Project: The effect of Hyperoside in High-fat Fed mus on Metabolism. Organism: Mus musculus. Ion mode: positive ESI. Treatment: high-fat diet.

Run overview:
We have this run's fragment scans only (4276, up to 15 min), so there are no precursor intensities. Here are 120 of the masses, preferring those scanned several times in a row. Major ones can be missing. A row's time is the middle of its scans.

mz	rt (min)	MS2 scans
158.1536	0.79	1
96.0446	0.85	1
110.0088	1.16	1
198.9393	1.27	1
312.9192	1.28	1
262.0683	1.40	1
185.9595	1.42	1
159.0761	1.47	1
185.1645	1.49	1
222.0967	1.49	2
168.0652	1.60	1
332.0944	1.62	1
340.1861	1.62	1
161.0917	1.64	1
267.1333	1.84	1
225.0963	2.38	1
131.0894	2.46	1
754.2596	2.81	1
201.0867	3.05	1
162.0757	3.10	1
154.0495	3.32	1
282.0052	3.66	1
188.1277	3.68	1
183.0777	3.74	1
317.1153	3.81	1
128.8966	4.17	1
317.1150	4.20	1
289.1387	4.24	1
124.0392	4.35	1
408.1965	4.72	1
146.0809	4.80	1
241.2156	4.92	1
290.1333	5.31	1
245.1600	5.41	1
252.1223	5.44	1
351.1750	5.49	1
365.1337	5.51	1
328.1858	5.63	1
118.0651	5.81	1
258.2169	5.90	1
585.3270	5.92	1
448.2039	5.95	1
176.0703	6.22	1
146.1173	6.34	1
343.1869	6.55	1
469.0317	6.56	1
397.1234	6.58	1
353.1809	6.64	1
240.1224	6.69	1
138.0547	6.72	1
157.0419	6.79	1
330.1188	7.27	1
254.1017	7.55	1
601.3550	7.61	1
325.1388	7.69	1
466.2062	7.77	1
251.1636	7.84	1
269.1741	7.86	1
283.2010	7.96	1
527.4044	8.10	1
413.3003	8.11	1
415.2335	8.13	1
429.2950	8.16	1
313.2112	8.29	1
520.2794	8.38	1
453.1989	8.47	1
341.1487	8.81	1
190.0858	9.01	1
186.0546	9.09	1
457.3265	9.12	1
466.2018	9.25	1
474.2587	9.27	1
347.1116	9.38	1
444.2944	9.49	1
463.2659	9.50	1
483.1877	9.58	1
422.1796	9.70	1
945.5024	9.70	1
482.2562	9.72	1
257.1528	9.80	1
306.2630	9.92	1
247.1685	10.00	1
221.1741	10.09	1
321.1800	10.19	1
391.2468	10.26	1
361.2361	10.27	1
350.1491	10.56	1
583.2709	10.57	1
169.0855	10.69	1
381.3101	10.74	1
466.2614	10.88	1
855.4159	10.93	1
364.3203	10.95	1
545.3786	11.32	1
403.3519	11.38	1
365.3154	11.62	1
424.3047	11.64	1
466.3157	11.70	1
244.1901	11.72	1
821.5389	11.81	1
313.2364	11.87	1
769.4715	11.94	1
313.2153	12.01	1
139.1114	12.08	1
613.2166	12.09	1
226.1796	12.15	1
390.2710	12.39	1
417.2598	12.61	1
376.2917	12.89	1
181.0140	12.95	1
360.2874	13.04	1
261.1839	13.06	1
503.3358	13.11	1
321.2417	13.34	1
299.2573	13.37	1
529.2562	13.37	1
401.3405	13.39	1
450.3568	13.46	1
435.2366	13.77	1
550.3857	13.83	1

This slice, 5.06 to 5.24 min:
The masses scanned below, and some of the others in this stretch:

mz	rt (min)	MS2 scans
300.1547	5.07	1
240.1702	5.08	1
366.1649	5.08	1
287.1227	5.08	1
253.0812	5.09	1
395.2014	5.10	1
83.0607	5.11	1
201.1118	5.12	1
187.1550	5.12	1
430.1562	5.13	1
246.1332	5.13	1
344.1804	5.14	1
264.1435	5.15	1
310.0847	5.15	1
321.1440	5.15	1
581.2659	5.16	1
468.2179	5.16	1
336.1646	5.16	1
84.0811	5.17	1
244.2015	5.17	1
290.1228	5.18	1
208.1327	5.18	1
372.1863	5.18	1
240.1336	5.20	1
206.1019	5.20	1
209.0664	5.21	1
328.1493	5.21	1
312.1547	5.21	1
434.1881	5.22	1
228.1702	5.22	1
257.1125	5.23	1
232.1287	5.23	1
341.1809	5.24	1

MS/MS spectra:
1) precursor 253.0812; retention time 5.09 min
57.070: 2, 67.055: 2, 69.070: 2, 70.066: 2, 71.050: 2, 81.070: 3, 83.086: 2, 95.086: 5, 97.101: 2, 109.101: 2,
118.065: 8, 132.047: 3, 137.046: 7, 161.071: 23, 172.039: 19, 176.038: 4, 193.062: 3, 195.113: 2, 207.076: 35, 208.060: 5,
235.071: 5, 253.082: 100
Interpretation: Best formula C11H12N2O5 as [M+H]+; not identified further.
Annotated peaks: 253.082 = C11H13N2O5+ precursor; 235.071 = C11H11N2O4+ loss of H2O; 208.060 = C10H10NO4+ loss of CH3NO; 207.076 = C10H11N2O3+ loss of CH2O2; 193.062 = C9H9N2O3+ loss of C2H4O2; 172.039 = C10H6NO2+; 161.071 = C9H9N2O+ loss of C2H4O4; 118.065 = C8H8N+; 109.101 = C8H13+; 95.086 = C7H11+; 81.070 = C6H9+; 71.050 = C4H7O+; 70.066 = C4H8N+; 69.070 = C5H9+; 67.055 = C5H7+; 57.070 = C4H9+

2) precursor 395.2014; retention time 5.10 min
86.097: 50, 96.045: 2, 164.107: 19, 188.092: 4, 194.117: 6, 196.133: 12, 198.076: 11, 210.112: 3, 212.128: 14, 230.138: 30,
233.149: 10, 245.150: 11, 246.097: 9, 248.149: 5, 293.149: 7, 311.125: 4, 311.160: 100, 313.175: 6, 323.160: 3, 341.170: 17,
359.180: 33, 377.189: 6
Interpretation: Best formula C16H30N2O9 as [M+H]+; not identified further.
Annotated peaks: 359.180 = C16H27N2O7+ loss of 2 H2O; 341.170 = C16H25N2O6+ loss of 3 H2O; 313.175 = C15H25N2O5+; 311.160 = C15H23N2O5+; 293.149 = C15H21N2O4+; 248.149 = C11H22NO5+; 246.097 = C10H16NO6+; 245.150 = C11H21N2O4+; 233.149 = C10H21N2O4+; 230.138 = C11H20NO4+; 212.128 = C11H18NO3+; 198.076 = C9H12NO4+; 196.133 = C11H18NO2+; 194.117 = C11H16NO2+; 188.092 = C8H14NO4+; 164.107 = C10H14NO+; 86.097 = C5H12N+

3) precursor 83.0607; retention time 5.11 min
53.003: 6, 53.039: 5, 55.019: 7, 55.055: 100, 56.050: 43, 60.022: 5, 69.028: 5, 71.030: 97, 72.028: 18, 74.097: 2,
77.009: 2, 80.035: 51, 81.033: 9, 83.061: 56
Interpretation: Mass differences fit HCN to 56.050.

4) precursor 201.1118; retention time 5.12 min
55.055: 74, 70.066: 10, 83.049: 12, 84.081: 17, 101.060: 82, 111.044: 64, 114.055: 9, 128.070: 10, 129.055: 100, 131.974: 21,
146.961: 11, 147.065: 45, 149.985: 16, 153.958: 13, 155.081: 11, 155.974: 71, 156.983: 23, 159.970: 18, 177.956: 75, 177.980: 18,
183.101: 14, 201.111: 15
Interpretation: Possibly a dimer of the ion at 101.060. Mass differences fit H2O to 183.101, C6H10O4 to 55.055. By mass alone: 147.065 C6H11O4+, 129.055 C6H9O3+, 128.070 C6H10NO2+, 111.044 C6H7O2+, 101.060 C5H9O2+, 83.049 C5H7O+.

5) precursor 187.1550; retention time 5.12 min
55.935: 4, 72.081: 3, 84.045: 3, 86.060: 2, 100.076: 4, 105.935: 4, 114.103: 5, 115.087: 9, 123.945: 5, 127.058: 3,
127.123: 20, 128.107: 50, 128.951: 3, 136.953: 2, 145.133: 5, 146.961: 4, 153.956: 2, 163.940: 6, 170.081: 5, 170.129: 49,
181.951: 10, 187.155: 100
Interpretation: Level 2: C3:0 Agmatine | C8H18N4O | [M+H]+ | CCC(=O)NCCCCN=C(N)N.
Annotated peaks: 187.155 = C8H19N4O+ precursor; 170.129 = C8H16N3O+ loss of NH3; 145.133 = C7H17N2O+ loss of CH2N2; 128.107 = C7H14NO+ loss of CH5N3; 127.123 = C7H15N2+ loss of CH4N2O; 115.087 = C5H11N2O+ loss of C3H8N2; 114.103 = C5H12N3+ loss of C3H7NO; 86.060 = C4H8NO+; 72.081 = C4H10N+

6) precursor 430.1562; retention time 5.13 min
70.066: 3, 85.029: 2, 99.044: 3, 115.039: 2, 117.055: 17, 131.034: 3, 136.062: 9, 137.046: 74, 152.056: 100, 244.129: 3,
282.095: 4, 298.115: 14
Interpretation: Ion formula probably C16H24N5O9+. Estimated probability 0.75.
Annotated peaks: 298.115 = C11H16N5O5+; 152.056 = C5H6N5O+; 137.046 = C5H5N4O+; 136.062 = C5H6N5+; 117.055 = C5H9O3+

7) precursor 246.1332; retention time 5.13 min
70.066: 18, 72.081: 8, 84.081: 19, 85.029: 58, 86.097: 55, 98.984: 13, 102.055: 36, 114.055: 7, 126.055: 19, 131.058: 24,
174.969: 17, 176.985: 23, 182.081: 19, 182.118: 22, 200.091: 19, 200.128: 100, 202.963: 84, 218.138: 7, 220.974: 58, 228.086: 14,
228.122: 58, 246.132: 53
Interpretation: Likely formula C11H19NO5 ([M+H]+, ion C11H20NO5+). Estimated probability 0.77.
Annotated peaks: 246.132 = C11H20NO5+ precursor; 228.122 = C11H18NO4+ loss of H2O; 218.138 = C10H20NO4+ loss of CO; 200.128 = C10H18NO3+ loss of CH2O2; 200.091 = C9H14NO4+ loss of C2H6O; 182.118 = C10H16NO2+ loss of CH2O2 + H2O; 182.081 = C9H12NO3+; 126.055 = C6H8NO2+; 114.055 = C5H8NO2+; 102.055 = C4H8NO2+; 86.097 = C5H12N+; 85.029 = C4H5O2+; 84.081 = C5H10N+; 72.081 = C4H10N+; 70.066 = C4H8N+

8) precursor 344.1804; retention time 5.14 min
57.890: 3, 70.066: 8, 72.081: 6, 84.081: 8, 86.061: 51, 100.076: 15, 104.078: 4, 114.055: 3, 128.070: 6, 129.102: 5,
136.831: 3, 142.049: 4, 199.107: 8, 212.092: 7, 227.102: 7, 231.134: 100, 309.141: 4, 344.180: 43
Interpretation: Likely formula C15H25N3O6 ([M+H]+, ion C15H26N3O6+). Estimated probability 0.86.
Annotated peaks: 344.180 = C15H26N3O6+ precursor; 231.134 = C10H19N2O4+; 227.102 = C10H15N2O4+; 212.092 = C10H14NO4+; 199.107 = C9H15N2O3+; 142.049 = C6H8NO3+; 129.102 = C6H13N2O+; 128.070 = C6H10NO2+; 100.076 = C5H10NO+; 86.061 = C4H8NO+; 84.081 = C5H10N+; 72.081 = C4H10N+; 70.066 = C4H8N+

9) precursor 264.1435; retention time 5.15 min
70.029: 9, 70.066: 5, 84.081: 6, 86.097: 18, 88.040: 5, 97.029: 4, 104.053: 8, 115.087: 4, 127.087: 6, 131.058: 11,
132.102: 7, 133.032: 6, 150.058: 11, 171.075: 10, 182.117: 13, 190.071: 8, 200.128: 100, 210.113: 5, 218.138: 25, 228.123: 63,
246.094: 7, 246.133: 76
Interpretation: Likely formula C11H21NO6 ([M+H]+, ion C11H22NO6+). Estimated probability 0.95.
Annotated peaks: 246.133 = C11H20NO5+ loss of H2O; 228.123 = C11H18NO4+ loss of 2 H2O; 218.138 = C10H20NO4+ loss of CH2O2; 210.113 = C11H16NO3+ loss of 3 H2O; 200.128 = C10H18NO3+ loss of CH2O2 + H2O; 190.071 = C7H12NO5+ loss of C4H10O; 182.117 = C10H16NO2+; 132.102 = C6H14NO2+; 97.029 = C5H5O2+; 88.040 = C3H6NO2+; 86.097 = C5H12N+; 84.081 = C5H10N+; 70.066 = C4H8N+; 70.029 = C3H4NO+
Possible structures for C11H21NO6 [M+H]+ (probability): 0.19 CC(C)CC(NCC(=O)C(O)C(O)CO)C(=O)O; 0.06 CC(C)CC(NCC1(O)OCC(O)C1O)C(=O)O (in silico); 0.75 none of these

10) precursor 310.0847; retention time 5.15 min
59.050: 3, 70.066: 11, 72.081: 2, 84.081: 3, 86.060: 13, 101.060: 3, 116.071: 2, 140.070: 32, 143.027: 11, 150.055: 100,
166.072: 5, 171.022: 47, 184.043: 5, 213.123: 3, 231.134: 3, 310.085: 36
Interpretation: Likely formula C13H15N3O4S ([M+H]+, ion C13H16N3O4S+). Estimated probability 0.94.
Annotated peaks: 310.085 = C13H16N3O4S+ precursor; 184.043 = C8H10NO2S+; 171.022 = C6H7N2O2S+; 150.055 = C8H8NO2+; 143.027 = C5H7N2OS+; 140.070 = C7H10NO2+; 86.060 = C4H8NO+; 70.066 = C4H8N+

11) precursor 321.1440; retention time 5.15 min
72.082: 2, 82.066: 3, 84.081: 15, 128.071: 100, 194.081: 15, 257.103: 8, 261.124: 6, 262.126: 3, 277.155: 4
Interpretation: Likely formula C16H20N2O5 ([M+H]+, ion C16H21N2O5+). Estimated probability 0.91.
Annotated peaks: 261.124 = C14H17N2O3+ loss of C2H4O2; 194.081 = C10H12NO3+; 128.071 = C6H10NO2+; 84.081 = C5H10N+
Possible structures for C16H20N2O5 [M+H]+ (probability): 0.19 O=C(CN1CCCC1C(=O)O)NC(Cc1ccccc1)C(=O)O (in silico); 0.81 none of these

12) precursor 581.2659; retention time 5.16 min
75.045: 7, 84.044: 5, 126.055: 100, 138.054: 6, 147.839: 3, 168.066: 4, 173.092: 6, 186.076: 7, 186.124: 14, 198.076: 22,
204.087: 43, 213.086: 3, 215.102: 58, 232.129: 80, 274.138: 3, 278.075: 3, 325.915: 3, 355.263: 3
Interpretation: By mass alone: 173.092 C7H13N2O3+, 126.055 C6H8NO2+, 75.045 C3H7O2+.

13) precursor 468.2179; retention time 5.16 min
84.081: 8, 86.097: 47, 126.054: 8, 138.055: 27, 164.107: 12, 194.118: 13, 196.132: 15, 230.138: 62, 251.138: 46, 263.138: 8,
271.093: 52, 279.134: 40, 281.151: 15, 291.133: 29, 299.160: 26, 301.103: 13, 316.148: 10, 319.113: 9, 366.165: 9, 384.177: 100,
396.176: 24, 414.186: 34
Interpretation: By mass alone: 164.107 C10H14NO+, 138.055 C7H8NO2+, 86.097 C5H12N+. Possible markers: 86.097 (leucine or isoleucine immonium).

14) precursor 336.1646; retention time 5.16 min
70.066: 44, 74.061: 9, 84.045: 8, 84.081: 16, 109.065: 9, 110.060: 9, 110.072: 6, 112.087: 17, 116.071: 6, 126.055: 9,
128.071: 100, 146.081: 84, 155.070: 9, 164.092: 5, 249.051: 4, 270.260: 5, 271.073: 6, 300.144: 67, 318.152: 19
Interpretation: Likely formula C14H25NO8 ([M+H]+, ion C14H26NO8+). Estimated probability 0.94.
Annotated peaks: 300.144 = C14H22NO6+ loss of 2 H2O; 164.092 = C6H14NO4+; 155.070 = C8H11O3+; 146.081 = C6H12NO3+; 128.071 = C6H10NO2+; 126.055 = C6H8NO2+; 116.071 = C5H10NO2+; 110.060 = C6H8NO+; 109.065 = C7H9O+; 84.081 = C5H10N+; 84.045 = C4H6NO+; 74.061 = C3H8NO+; 70.066 = C4H8N+
Possible structures for C14H25NO8 [M+H]+ (probability): 0.13 Acarviosin, COC1OC(C)C(NC2C=C(CO)C(O)C(O)C2O)C(O)C1O; 0.04 CC1OC(C(=O)O)C(OC2OC(C)C(O)C(O)C2N)C(O)C1C; 0.83 none of these

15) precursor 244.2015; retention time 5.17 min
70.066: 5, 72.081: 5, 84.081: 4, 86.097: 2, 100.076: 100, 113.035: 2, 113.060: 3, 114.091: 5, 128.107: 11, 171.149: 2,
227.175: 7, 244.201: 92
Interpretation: Likely formula C12H25N3O2 ([M+H]+, ion C12H26N3O2+). Estimated probability 0.97.
Annotated peaks: 244.201 = C12H26N3O2+ precursor; 227.175 = C12H23N2O2+ loss of NH3; 128.107 = C7H14NO+; 114.091 = C6H12NO+; 100.076 = C5H10NO+; 72.081 = C4H10N+; 70.066 = C4H8N+
Possible structures for C12H25N3O2 [M+H]+ (probability): 0.17 CCC(=O)NCCCCNCCCNC(C)=O (in silico); 0.04 CCC(=O)NCCCNCCCCNC(C)=O (in silico); 0.79 none of these

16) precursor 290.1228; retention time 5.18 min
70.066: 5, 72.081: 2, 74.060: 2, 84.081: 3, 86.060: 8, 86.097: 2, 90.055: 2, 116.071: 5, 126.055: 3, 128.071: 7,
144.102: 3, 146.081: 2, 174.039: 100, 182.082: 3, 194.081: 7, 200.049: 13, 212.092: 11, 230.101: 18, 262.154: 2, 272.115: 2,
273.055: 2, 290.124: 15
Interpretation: Likely formula C12H19NO7 ([M+H]+, ion C12H20NO7+).

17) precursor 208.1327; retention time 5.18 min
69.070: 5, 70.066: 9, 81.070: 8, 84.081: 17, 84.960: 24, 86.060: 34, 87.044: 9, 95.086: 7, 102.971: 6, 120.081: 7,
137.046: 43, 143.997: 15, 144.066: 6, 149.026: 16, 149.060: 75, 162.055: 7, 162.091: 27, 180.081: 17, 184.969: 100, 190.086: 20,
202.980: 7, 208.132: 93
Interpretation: Ion formula probably C12H18NO2+.

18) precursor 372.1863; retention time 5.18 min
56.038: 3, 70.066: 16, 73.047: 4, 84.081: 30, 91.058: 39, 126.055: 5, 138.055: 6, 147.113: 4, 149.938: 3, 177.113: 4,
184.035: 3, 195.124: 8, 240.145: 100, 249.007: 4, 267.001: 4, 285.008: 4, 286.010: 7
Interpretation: Mass differences fit C5H8O4 to 240.145. By mass alone: 138.055 C7H8NO2+, 84.081 C5H10N+, 70.066 C4H8N+. Possible markers: 84.081 (lysine or pipecolate immonium), 70.066 (proline immonium).

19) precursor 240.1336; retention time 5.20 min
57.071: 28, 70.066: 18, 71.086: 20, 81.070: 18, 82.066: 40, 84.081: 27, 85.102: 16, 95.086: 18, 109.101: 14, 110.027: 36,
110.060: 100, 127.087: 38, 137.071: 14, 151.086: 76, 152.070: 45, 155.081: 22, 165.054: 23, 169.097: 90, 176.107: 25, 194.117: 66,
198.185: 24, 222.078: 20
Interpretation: By mass alone: 169.097 C8H13N2O2+, 152.070 C8H10NO2+, 151.086 C8H11N2O+, 137.071 C7H9N2O+, 127.087 C6H11N2O+, 110.060 C6H8NO+, 109.101 C8H13+, 95.086 C7H11+, 85.102 C6H13+, 84.081 C5H10N+, 82.066 C5H8N+, 70.066 C4H8N+. Possible markers: 84.081 (lysine or pipecolate immonium), 70.066 (proline immonium). Tentative formulas, best first: C11H18N3O3+ 0.47.

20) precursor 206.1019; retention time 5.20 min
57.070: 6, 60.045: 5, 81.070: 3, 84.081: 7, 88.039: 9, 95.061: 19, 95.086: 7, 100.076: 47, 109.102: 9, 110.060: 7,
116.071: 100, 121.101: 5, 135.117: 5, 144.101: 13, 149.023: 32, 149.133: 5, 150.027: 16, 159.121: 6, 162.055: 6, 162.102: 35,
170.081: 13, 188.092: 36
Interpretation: Likely formula C8H15NO5 ([M+H]+, ion C8H16NO5+). Estimated probability 0.79.
Annotated peaks: 188.092 = C8H14NO4+ loss of H2O; 170.081 = C8H12NO3+ loss of 2 H2O; 144.101 = C7H14NO2+ loss of CH2O3; 116.071 = C5H10NO2+ loss of C3H6O3; 110.060 = C6H8NO+; 100.076 = C5H10NO+; 95.086 = C7H11+; 88.039 = C3H6NO2+; 84.081 = C5H10N+; 60.045 = C2H6NO+; 57.070 = C4H9+

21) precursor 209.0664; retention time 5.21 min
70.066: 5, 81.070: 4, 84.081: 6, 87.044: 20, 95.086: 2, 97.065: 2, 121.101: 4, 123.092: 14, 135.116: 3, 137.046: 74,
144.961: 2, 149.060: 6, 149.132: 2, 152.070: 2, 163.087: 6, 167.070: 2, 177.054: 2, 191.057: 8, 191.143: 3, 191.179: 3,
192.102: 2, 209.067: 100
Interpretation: Likely formula C8H8N4O3 ([M+H]+, ion C8H9N4O3+). Estimated probability 0.80.
Annotated peaks: 209.067 = C8H9N4O3+ precursor; 191.057 = C8H7N4O2+ loss of H2O; 137.046 = C5H5N4O+ loss of C3H4O2; 87.044 = C4H7O2+; 81.070 = C6H9+

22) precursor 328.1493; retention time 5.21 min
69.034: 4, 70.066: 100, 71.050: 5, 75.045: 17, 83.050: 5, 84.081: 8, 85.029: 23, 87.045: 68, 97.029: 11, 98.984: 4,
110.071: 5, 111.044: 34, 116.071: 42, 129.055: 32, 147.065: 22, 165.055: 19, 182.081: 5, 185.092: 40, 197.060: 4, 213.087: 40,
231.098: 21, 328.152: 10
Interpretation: Likely formula C14H21N3O6 ([M+H]+, ion C14H22N3O6+). Estimated probability 0.79.
Annotated peaks: 328.152 = C14H22N3O6+ precursor; 231.098 = C9H15N2O5+ loss of C5H7NO; 213.087 = C9H13N2O4+; 185.092 = C8H13N2O3+; 182.081 = C9H12NO3+; 165.055 = C9H9O3+; 147.065 = C6H11O4+; 129.055 = C6H9O3+; 116.071 = C5H10NO2+; 111.044 = C6H7O2+; 110.071 = C5H8N3+; 97.029 = C5H5O2+; 87.045 = C4H7O2+; 85.029 = C4H5O2+; 84.081 = C5H10N+; 83.050 = C5H7O+; 75.045 = C3H7O2+; 71.050 = C4H7O+; 70.066 = C4H8N+; 69.034 = C4H5O+
Possible structures for C14H21N3O6 [M+H]+ (probability): 0.19 Pro-Asp-Pro, O=C(O)CC(NC(=O)C1CCCN1)C(=O)N1CCCC1C(=O)O; 0.08 Asp-Pro-Pro, NC(CC(=O)O)C(=O)N1CCCC1C(=O)N1CCCC1C(=O)O; 0.73 none of these

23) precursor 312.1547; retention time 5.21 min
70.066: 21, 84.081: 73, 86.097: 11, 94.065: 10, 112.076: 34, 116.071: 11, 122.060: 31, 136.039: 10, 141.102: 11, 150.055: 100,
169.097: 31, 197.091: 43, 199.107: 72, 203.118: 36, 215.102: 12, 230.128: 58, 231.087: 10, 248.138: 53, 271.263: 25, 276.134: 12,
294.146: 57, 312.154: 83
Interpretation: Tentatively CC(=O)N1CCCC1C(=O)NCC(=O)N1CCCC1C(=O)O or a related isomer (C14H21N3O5, [M+H]+). Estimated probability 0.67.
Annotated peaks: 312.154 = C14H22N3O5+ precursor; 294.146 = C14H20N3O4+ loss of H2O; 276.134 = C14H18N3O3+ loss of 2 H2O; 230.128 = C13H16N3O+; 215.102 = C9H15N2O4+ loss of C5H7NO; 203.118 = C12H15N2O+; 199.107 = C9H15N2O3+; 197.091 = C9H13N2O3+; 169.097 = C8H13N2O2+; 150.055 = C8H8NO2+; 141.102 = C7H13N2O+; 136.039 = C7H6NO2+; 122.060 = C7H8NO+; 116.071 = C5H10NO2+; 112.076 = C6H10NO+; 94.065 = C6H8N+; 86.097 = C5H12N+; 84.081 = C5H10N+; 70.066 = C4H8N+

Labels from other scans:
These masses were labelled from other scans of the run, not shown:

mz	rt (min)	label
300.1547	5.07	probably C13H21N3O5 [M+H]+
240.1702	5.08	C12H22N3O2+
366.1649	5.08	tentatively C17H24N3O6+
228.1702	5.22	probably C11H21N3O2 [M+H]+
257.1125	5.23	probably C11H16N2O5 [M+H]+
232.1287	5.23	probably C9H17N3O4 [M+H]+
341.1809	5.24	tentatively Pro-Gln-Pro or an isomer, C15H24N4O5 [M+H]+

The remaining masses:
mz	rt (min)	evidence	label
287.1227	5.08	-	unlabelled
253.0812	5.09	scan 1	probably C11H12N2O5 [M+H]+
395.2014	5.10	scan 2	probably C16H30N2O9 [M+H]+
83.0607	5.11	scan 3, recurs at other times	unlabelled (perhaps background, or a peak's tail)
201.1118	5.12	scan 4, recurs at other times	unlabelled (perhaps background, or a peak's tail)
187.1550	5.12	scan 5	putatively C3:0 Agmatine, C8H18N4O [M+H]+
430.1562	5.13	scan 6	tentatively C16H24N5O9+
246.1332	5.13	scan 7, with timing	probably [M+H-H2O]+ of the molecule that gives 264.1435 (C11H21NO6)
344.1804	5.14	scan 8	probably C15H25N3O6 [M+H]+
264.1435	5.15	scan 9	probably C11H21NO6 [M+H]+
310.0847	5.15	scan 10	probably C13H15N3O4S [M+H]+
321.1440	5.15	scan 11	probably C16H20N2O5 [M+H]+
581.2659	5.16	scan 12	unlabelled
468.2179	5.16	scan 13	unlabelled
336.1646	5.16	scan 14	probably C14H25NO8 [M+H]+
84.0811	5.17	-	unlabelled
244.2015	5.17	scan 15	probably C12H25N3O2 [M+H]+
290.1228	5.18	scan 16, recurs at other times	probably C12H19NO7 [M+H]+ (perhaps background, or a peak's tail)
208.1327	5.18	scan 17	tentatively C12H18NO2+
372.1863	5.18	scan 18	unlabelled
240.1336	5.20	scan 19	unlabelled
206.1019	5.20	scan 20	probably C8H15NO5 [M+H]+
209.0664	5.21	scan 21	probably C8H8N4O3 [M+H]+
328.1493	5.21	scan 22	probably C14H21N3O6 [M+H]+
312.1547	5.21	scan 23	tentatively CC(=O)N1CCCC1C(=O)NCC(=O)N1CCCC1C(=O)O or an isomer, C14H21N3O5 [M+H]+
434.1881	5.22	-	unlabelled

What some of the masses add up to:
- At 5.15 min, 2 masses probably come from one molecule, C11H21NO6: 264.1435 [M+H]+ and 246.1332 [M+H-H2O]+.